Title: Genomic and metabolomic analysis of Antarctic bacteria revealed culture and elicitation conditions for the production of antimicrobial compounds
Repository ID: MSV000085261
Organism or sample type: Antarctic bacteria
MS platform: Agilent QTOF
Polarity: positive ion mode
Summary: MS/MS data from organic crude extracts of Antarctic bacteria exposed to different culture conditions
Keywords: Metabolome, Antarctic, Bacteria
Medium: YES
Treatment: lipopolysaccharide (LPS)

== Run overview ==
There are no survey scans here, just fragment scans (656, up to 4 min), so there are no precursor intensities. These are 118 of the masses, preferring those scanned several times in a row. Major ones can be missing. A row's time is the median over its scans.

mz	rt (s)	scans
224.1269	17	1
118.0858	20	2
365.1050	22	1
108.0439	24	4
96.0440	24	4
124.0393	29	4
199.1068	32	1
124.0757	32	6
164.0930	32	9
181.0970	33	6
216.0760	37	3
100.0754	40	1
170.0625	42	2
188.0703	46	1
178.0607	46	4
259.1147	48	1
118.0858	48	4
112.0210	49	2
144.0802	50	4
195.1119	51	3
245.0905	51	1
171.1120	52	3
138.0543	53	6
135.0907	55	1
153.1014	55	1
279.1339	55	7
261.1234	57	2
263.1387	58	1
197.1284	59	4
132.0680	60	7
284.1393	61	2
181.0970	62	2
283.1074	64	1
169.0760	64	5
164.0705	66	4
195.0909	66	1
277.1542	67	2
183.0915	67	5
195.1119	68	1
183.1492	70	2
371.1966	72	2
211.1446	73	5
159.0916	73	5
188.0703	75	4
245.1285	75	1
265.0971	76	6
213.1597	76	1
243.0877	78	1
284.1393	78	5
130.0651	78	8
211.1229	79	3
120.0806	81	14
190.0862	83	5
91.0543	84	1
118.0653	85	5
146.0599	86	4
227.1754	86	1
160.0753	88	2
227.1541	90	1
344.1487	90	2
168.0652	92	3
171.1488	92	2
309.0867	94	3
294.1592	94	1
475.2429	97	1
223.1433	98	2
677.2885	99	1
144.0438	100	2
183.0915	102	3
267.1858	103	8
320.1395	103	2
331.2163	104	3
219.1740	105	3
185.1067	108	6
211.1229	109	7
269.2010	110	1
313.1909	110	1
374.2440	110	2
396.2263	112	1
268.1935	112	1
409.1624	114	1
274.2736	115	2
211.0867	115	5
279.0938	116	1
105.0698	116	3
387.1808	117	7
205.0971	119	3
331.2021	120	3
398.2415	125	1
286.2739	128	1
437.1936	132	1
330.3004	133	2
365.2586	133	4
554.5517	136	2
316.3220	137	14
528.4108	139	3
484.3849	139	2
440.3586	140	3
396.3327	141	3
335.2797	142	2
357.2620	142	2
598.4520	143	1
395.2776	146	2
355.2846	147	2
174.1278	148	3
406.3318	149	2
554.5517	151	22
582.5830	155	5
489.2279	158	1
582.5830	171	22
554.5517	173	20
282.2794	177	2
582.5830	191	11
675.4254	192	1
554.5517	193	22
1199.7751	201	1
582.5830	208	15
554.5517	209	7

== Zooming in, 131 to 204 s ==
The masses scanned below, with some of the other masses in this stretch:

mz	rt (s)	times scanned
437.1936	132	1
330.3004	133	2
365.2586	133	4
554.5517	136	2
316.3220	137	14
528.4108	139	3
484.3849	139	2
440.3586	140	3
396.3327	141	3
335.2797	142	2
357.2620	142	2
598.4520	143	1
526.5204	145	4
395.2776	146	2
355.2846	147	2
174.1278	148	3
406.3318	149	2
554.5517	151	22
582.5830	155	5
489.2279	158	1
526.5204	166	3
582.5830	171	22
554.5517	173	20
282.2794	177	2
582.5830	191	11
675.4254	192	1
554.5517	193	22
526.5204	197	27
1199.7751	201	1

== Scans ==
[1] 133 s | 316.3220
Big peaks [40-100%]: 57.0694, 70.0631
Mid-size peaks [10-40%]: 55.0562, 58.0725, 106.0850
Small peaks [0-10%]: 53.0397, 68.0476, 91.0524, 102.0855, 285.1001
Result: Composition C19H42NO2+; not identified further. A better scan would help confirm this. Estimated probability 0.97.
Possible structures for C19H38O2 [M+NH4]+ (probability): 15% FA 19:0, CCCCCCCCCCCCCCCCCCC(=O)O; 3% pristanate, CC(C)CCCC(C)CCCC(C)CCCC(C)C(=O)O; 82% none of these
Peaks: m/z 53.0397 C4H5+; m/z 57.0694 C4H9+

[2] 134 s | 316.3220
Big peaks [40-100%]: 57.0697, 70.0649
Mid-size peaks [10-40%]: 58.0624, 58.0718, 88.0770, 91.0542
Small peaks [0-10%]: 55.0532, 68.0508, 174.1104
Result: [M+H]+ of C19H41NO2; a weak lead is 2-[2-hydroxyethyl(pentadecyl)amino]ethanol, CCCCCCCCCCCCCCCN(CCO)CCO or something close to it. Estimated probability 0.54. Likely class: Organonitrogen compounds.
Peaks: m/z 55.0532 C4H7+; m/z 57.0697 C4H9+; m/z 70.0649 C4H8N+; m/z 88.0770 C4H10NO+

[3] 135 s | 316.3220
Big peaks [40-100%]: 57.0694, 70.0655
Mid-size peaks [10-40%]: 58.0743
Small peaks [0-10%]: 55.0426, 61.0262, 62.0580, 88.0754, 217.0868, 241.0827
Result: [M+H]+ of C19H41NO2; a weak lead is 2-[2-hydroxyethyl(pentadecyl)amino]ethanol, CCCCCCCCCCCCCCCN(CCO)CCO or something close to it. Estimated probability 0.55.
Peaks: m/z 57.0694 C4H9+; m/z 70.0655 C4H8N+; m/z 88.0754 C4H10NO+

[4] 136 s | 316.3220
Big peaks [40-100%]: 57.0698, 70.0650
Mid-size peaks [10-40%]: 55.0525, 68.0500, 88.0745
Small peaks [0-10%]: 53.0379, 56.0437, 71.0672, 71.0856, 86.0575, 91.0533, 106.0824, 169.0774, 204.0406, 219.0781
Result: [M+H]+ of C19H41NO2; a weak lead is 2-[2-hydroxyethyl(pentadecyl)amino]ethanol, CCCCCCCCCCCCCCCN(CCO)CCO or something close to it. Estimated probability 0.54. Likely class: Organonitrogen compounds.
Peaks: m/z 55.0525 C4H7+; m/z 57.0698 C4H9+; m/z 68.0500 C4H6N+; m/z 70.0650 C4H8N+; m/z 71.0856 C5H11+; m/z 88.0745 C4H10NO+

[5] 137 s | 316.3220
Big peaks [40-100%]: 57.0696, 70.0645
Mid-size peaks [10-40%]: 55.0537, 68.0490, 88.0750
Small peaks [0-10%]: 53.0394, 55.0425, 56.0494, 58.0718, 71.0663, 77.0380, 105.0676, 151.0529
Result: [M+H]+ of C19H41NO2; a weak lead is 2-[2-hydroxyethyl(pentadecyl)amino]ethanol, CCCCCCCCCCCCCCCN(CCO)CCO or something close to it. Estimated probability 0.56. Likely class: Organonitrogen compounds.
Peaks: m/z 55.0537 C4H7+; m/z 56.0494 C3H6N+; m/z 57.0696 C4H9+; m/z 68.0490 C4H6N+; m/z 70.0645 C4H8N+; m/z 88.0750 C4H10NO+

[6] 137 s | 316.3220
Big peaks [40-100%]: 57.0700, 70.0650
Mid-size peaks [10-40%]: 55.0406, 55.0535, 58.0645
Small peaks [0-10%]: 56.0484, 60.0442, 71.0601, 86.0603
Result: [M+H]+ of C19H41NO2; a weak lead is 2-[2-hydroxyethyl(pentadecyl)amino]ethanol, CCCCCCCCCCCCCCCN(CCO)CCO or something close to it. Estimated probability 0.55. Likely class: Organonitrogen compounds.
Peaks: m/z 55.0535 C4H7+; m/z 56.0484 C3H6N+; m/z 57.0700 C4H9+; m/z 58.0645 C3H8N+; m/z 60.0442 C2H6NO+; m/z 70.0650 C4H8N+; m/z 86.0603 C4H8NO+

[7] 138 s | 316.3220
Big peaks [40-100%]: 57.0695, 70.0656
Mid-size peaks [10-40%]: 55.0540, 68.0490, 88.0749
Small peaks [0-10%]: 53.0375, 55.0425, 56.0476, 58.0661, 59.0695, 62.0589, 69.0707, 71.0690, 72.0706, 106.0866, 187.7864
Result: [M+H]+ of C19H41NO2; a weak lead is 2-[2-hydroxyethyl(pentadecyl)amino]ethanol, CCCCCCCCCCCCCCCN(CCO)CCO or something close to it. Estimated probability 0.55.
Peaks: m/z 53.0375 C4H5+; m/z 55.0540 C4H7+; m/z 57.0695 C4H9+; m/z 58.0661 C3H8N+; m/z 68.0490 C4H6N+; m/z 69.0707 C5H9+; m/z 70.0656 C4H8N+; m/z 88.0749 C4H10NO+

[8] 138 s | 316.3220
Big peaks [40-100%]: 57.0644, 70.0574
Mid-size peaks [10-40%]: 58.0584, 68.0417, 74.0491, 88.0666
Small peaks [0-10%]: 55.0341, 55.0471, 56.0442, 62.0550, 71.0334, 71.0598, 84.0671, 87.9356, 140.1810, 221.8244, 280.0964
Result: Best ion formula, uncertain: C19H42NO2+. A better scan would help confirm this. Much of the strong signal is not assigned to this ion.

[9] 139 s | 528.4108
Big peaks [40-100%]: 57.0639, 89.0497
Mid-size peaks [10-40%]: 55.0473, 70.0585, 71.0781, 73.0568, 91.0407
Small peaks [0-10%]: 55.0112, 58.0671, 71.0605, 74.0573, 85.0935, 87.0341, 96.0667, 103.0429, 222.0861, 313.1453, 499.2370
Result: Best ion formula, uncertain: C26H58NO9+. A better scan would help confirm this. Much of the strong signal is not assigned to this ion.

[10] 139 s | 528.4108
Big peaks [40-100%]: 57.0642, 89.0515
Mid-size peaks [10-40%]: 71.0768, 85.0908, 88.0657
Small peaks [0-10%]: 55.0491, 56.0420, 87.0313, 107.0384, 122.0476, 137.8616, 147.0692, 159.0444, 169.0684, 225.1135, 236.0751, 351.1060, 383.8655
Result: Best ion formula, uncertain: C26H58NO9+. A better scan would help confirm this. Much of the strong signal is not assigned to this ion.

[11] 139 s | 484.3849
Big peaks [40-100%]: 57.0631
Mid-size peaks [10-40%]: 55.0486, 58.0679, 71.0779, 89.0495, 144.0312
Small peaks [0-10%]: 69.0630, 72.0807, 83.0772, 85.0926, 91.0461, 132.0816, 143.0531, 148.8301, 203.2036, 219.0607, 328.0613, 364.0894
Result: Best ion formula, uncertain: C24H54NO8+. A better scan would help confirm this. Much of the strong signal is not assigned to this ion.

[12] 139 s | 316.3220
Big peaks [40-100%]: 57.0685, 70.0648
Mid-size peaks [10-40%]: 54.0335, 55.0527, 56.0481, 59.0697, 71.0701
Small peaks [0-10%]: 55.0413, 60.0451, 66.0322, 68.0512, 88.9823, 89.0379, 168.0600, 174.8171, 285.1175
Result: [M+H]+ of C19H41NO2; a weak lead is 2-[2-hydroxyethyl(pentadecyl)amino]ethanol, CCCCCCCCCCCCCCCN(CCO)CCO or something close to it. Estimated probability 0.53. Likely class: Organonitrogen compounds.
Peaks: m/z 54.0335 C3H4N+; m/z 55.0527 C4H7+; m/z 56.0481 C3H6N+; m/z 57.0685 C4H9+; m/z 60.0451 C2H6NO+; m/z 70.0648 C4H8N+

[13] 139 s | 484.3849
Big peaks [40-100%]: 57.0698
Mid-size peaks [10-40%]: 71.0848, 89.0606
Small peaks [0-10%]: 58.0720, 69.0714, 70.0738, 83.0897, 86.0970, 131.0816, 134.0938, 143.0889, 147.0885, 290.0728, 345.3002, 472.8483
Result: Likely formula C24H50O8 ([M+NH4]+, ion C24H54NO8+). Estimated probability 0.87.
Possible structures for C24H50O8 [M+NH4]+ (probability): 50% CCCCCCCCCCOCCOCCOCCOCCOCCOCCOCCO; 5% CC(C)CCCCCCCOCCOCCOCCOCCOCCOCCOCCO; 4% CCCCCCCCOCCOCCOCCOCCOCCOCCOCCOCC; 41% none of these
Peaks: m/z 57.0698 C4H9+; m/z 71.0848 C5H11+; m/z 89.0606 C4H9O2+

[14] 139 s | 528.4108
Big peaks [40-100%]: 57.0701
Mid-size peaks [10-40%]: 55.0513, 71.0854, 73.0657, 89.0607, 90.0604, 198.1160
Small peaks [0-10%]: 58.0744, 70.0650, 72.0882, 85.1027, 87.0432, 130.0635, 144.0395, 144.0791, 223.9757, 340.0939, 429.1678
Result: [M+NH4]+ of C26H54O9; a weak lead is CCCCCCCCCCOCCOCCOCCOCCOCCOCCOCCOCCO or something close to it. Estimated probability 0.60. Likely class: Organooxygen compounds.
Peaks: m/z 57.0701 C4H9+; m/z 71.0854 C5H11+; m/z 73.0657 C4H9O+; m/z 89.0607 C4H9O2+

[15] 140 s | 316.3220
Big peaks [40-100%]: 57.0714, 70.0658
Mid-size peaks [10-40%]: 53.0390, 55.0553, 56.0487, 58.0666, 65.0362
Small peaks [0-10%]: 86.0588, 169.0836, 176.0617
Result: Composition C19H42NO2+; not identified further. A better scan would help confirm this.

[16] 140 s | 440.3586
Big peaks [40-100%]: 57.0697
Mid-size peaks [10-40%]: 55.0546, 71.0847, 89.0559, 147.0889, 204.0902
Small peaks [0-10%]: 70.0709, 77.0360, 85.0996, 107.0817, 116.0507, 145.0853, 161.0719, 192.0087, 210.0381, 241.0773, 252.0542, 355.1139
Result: Likely formula C22H46O7 ([M+NH4]+, ion C22H50NO7+). Estimated probability 0.81. Likely class: Organooxygen compounds.
Possible structures for C22H46O7 [M+NH4]+ (probability): 50% CCCCCCCCCCOCCOCCOCCOCCOCCOCCO; 50% none of these
Peaks: m/z 55.0546 C4H7+; m/z 57.0697 C4H9+; m/z 71.0847 C5H11+; m/z 145.0853 C7H13O3+

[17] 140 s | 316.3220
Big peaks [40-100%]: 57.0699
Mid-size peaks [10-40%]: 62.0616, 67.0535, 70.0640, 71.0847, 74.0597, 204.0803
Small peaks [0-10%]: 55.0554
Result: Composition C19H42NO2+; not identified further. Estimated probability 0.99.
Peaks: m/z 55.0554 C4H7+; m/z 57.0699 C4H9+; m/z 67.0535 C5H7+; m/z 71.0847 C5H11+

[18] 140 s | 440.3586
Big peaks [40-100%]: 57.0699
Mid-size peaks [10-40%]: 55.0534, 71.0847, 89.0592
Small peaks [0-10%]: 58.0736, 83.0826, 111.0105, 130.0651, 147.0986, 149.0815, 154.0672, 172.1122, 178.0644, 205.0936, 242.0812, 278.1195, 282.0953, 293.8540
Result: Likely formula C22H46O7 ([M+NH4]+, ion C22H50NO7+). Estimated probability 0.81. Likely class: Organooxygen compounds.
Possible structures for C22H46O7 [M+NH4]+ (probability): 50% CCCCCCCCCCOCCOCCOCCOCCOCCOCCO; 50% none of these
Peaks: m/z 55.0534 C4H7+; m/z 57.0699 C4H9+; m/z 71.0847 C5H11+; m/z 89.0592 C4H9O2+; m/z 149.0815 C6H13O4+

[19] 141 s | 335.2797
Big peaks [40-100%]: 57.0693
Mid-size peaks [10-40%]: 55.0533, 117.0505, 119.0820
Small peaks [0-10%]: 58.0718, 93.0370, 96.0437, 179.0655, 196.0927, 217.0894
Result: Likely formula C18H38O5 ([M+H]+, ion C18H39O5+). Estimated probability 0.91. Likely class: Organooxygen compounds. A better scan would help confirm this.
Possible structures for C18H38O5 [M+H]+ (probability): 42% 2-[2-[2-(2-decoxyethoxy)ethoxy]ethoxy]ethanol, CCCCCCCCCCOCCOCCOCCOCCO; 5% 2-[2-[2-[2-(3-methylnonoxy)ethoxy]ethoxy]ethoxy]ethanol, CCCCCCC(C)CCOCCOCCOCCOCCO; 53% none of these
Peaks: m/z 55.0533 C4H7+; m/z 57.0693 C4H9+

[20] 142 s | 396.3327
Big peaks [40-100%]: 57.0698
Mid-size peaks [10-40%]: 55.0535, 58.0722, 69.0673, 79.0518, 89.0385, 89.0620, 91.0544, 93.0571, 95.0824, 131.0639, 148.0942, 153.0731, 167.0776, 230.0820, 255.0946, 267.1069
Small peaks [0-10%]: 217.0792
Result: Likely formula C20H42O6 ([M+NH4]+, ion C20H46NO6+). Estimated probability 0.72. Likely class: Organooxygen compounds. A better scan would help confirm this.
Possible structures for C20H42O6 [M+NH4]+ (probability): 27% 2-[2-[2-[2-(2-decoxyethoxy)ethoxy]ethoxy]ethoxy]ethanol, CCCCCCCCCCOCCOCCOCCOCCOCCO; 4% CCCCCCC(C)CCOCCOCCOCCOCCOCCO; 69% none of these
Peaks: m/z 55.0535 C4H7+; m/z 57.0698 C4H9+; m/z 89.0385 C7H5+; m/z 91.0544 C7H7+

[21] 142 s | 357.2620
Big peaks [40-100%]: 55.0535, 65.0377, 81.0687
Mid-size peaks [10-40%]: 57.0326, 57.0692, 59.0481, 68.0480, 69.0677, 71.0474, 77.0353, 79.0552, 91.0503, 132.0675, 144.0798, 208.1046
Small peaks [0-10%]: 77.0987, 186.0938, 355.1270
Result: Elutes with scan 19, and the two masses fit one molecule, C18H38O5, as [M+H]+ there and [M+Na]+ here. From this scan alone: Best ion formula, uncertain: C20H37O5+. Estimated probability 0.61.
Peaks: m/z 55.0535 C4H7+; m/z 57.0326 C3H5O+; m/z 57.0692 C4H9+; m/z 59.0481 C3H7O+; m/z 65.0377 C5H5+; m/z 71.0474 C4H7O+; m/z 79.0552 C6H7+; m/z 81.0687 C6H9+

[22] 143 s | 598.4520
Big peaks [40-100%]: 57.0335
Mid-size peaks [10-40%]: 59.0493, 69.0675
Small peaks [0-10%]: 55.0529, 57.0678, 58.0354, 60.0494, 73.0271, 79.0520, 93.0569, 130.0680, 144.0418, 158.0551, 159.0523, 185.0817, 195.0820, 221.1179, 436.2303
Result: Low-mass fragments fit 73.0271 C3H5O2+, 59.0493 C3H7O+, 57.0335 C3H5O+.

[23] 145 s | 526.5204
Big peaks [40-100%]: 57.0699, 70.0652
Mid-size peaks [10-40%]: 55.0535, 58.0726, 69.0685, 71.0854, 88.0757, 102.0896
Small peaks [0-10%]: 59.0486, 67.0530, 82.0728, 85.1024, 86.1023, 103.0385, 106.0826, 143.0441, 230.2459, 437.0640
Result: Composition C33H68NO3+; not identified further. Estimated probability 0.96.
Peaks: m/z 55.0535 C4H7+; m/z 57.0699 C4H9+; m/z 59.0486 C3H7O+; m/z 67.0530 C5H7+; m/z 69.0685 C5H9+; m/z 71.0854 C5H11+; m/z 85.1024 C6H13+; m/z 103.0385 C4H7O3+; m/z 230.2459 C14H32NO+

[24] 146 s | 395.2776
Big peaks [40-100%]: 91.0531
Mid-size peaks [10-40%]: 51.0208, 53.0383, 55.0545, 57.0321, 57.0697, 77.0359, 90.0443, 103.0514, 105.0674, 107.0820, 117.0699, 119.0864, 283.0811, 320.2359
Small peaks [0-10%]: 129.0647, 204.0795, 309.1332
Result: Best ion formula, uncertain: C23H39O5+. Estimated probability 0.57.
Possible structures for C23H38O5 [M+H]+ (probability): 10% C=CCCCCC(C)CCCC=CC#CCCC(OC)C(=O)OCC(O)CO; 90% none of these
Peaks: m/z 53.0383 C4H5+; m/z 55.0545 C4H7+; m/z 57.0321 C3H5O+; m/z 57.0697 C4H9+; m/z 91.0531 C7H7+; m/z 117.0699 C9H9+; m/z 119.0864 C9H11+

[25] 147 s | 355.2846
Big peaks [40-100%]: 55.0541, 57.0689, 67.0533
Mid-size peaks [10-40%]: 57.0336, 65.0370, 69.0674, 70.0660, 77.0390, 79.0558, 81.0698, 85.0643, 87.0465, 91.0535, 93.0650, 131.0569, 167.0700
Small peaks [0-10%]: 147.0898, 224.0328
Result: Low-mass fragments fit 81.0698 C6H9+, 77.0390 C6H5+, 70.0660 C4H8N+, 57.0689 C4H9+, 57.0336 C3H5O+, 55.0541 C4H7+.

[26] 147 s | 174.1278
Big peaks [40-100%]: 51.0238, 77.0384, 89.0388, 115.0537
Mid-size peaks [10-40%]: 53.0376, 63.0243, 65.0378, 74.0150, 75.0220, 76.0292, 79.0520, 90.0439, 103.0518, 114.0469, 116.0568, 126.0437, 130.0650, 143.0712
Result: [M+H]+ of C12H15N; best candidate, uncertain: 2,2,4-Trimethyl-1,2-dihydroquinoline, CC1=CC(C)(C)Nc2ccccc21. Estimated probability 0.54.
Possible structures for C12H15N [M+H]+ (probability): 54% 2,2,4-Trimethyl-1,2-dihydroquinoline, CC1=CC(C)(C)Nc2ccccc21; 46% none of these
Peaks: m/z 51.0238 C4H3+; m/z 53.0376 C4H5+; m/z 63.0243 C5H3+; m/z 65.0378 C5H5+; m/z 77.0384 C6H5+ loss of C6H11N; m/z 89.0388 C7H5+ loss of C5H11N; m/z 115.0537 C9H7+ loss of C3H9N; m/z 130.0650 C9H8N+ loss of C3H8

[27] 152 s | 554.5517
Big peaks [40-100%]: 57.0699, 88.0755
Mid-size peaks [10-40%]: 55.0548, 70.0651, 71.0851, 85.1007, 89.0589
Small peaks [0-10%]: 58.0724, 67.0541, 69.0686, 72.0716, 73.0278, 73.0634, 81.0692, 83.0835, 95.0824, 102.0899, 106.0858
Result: Best ion formula, uncertain: C35H72NO3+. Estimated probability 0.88.
Peaks: m/z 55.0548 C4H7+; m/z 57.0699 C4H9+; m/z 67.0541 C5H7+; m/z 69.0686 C5H9+; m/z 71.0851 C5H11+; m/z 73.0278 C3H5O2+; m/z 73.0634 C4H9O+; m/z 81.0692 C6H9+; m/z 85.1007 C6H13+

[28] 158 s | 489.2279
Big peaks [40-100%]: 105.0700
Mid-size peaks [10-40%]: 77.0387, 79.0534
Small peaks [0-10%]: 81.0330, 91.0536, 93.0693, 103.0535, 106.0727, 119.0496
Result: Low-mass fragments fit 105.0700 C8H9+, 77.0387 C6H5+.

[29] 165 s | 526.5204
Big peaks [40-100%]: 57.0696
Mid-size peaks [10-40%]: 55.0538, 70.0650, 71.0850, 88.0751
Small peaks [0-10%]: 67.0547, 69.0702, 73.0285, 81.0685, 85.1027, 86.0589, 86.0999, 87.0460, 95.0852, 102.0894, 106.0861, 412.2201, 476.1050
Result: Composition C33H68NO3+; not identified further. Estimated probability 0.96.
Peaks: m/z 55.0538 C4H7+; m/z 57.0696 C4H9+; m/z 67.0547 C5H7+; m/z 69.0702 C5H9+; m/z 71.0850 C5H11+; m/z 73.0285 C3H5O2+; m/z 81.0685 C6H9+; m/z 95.0852 C7H11+

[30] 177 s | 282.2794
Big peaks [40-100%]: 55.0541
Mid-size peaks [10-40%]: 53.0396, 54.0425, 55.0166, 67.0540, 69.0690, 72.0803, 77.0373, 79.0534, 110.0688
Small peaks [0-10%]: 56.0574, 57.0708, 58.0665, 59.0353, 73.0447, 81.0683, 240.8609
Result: Composition C18H36NO+; not identified further. Estimated probability 1.00. Likely class: Fatty Acyls. Possibly formed in the source.
Peaks: m/z 53.0396 C4H5+; m/z 55.0166 C3H3O+; m/z 55.0541 C4H7+; m/z 57.0708 C4H9+; m/z 58.0665 C3H8N+; m/z 67.0540 C5H7+; m/z 69.0690 C5H9+; m/z 72.0803 C4H10N+; m/z 77.0373 C6H5+; m/z 79.0534 C6H7+

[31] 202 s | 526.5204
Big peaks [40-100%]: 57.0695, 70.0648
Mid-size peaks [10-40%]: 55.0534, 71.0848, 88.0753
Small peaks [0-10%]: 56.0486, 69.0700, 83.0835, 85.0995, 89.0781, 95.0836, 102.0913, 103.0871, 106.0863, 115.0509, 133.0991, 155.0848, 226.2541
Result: Composition C33H68NO3+; not identified further. Estimated probability 0.96.
Peaks: m/z 55.0534 C4H7+; m/z 57.0695 C4H9+; m/z 71.0848 C5H11+; m/z 85.0995 C6H13+; m/z 95.0836 C7H11+; m/z 133.0991 C10H13+

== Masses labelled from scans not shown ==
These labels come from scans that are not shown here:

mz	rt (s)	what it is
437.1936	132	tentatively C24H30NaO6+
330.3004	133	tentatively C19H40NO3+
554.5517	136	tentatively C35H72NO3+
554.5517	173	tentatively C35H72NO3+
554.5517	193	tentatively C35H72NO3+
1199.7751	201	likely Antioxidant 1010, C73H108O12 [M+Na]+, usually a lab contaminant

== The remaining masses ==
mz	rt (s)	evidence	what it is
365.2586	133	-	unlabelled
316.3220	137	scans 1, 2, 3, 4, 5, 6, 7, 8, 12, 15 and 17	tentatively 2-[2-hydroxyethyl(pentadecyl)amino]ethanol or an isomer, C19H41NO2 [M+H]+, usually a lab contaminant
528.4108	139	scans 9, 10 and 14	tentatively CCCCCCCCCCOCCOCCOCCOCCOCCOCCOCCOCCO or an isomer, C26H54O9 [M+NH4]+, usually a lab contaminant
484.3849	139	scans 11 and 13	probably C24H50O8 [M+NH4]+
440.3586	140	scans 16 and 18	probably C22H46O7 [M+NH4]+
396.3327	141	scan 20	probably C20H42O6 [M+NH4]+
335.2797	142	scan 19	probably C18H38O5 [M+H]+
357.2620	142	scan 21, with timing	tentatively C20H37O5+, though it may just be [M+Na]+ of the molecule that gives 335.2797 (C18H38O5)
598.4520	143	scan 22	unlabelled
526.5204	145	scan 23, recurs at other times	C33H68NO3+ (perhaps background, or a peak's tail)
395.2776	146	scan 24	tentatively C23H39O5+
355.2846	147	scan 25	unlabelled
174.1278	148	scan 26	tentatively 2,2,4-Trimethyl-1,2-dihydroquinoline, C12H15N [M+H]+, usually a lab contaminant
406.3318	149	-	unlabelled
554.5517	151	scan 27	tentatively C35H72NO3+
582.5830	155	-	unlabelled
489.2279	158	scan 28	unlabelled
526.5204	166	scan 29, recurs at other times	C33H68NO3+ (perhaps background, or a peak's tail)
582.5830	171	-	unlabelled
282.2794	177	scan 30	C18H36NO+
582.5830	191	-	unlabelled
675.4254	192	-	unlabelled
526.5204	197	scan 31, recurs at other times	C33H68NO3+ (perhaps background, or a peak's tail)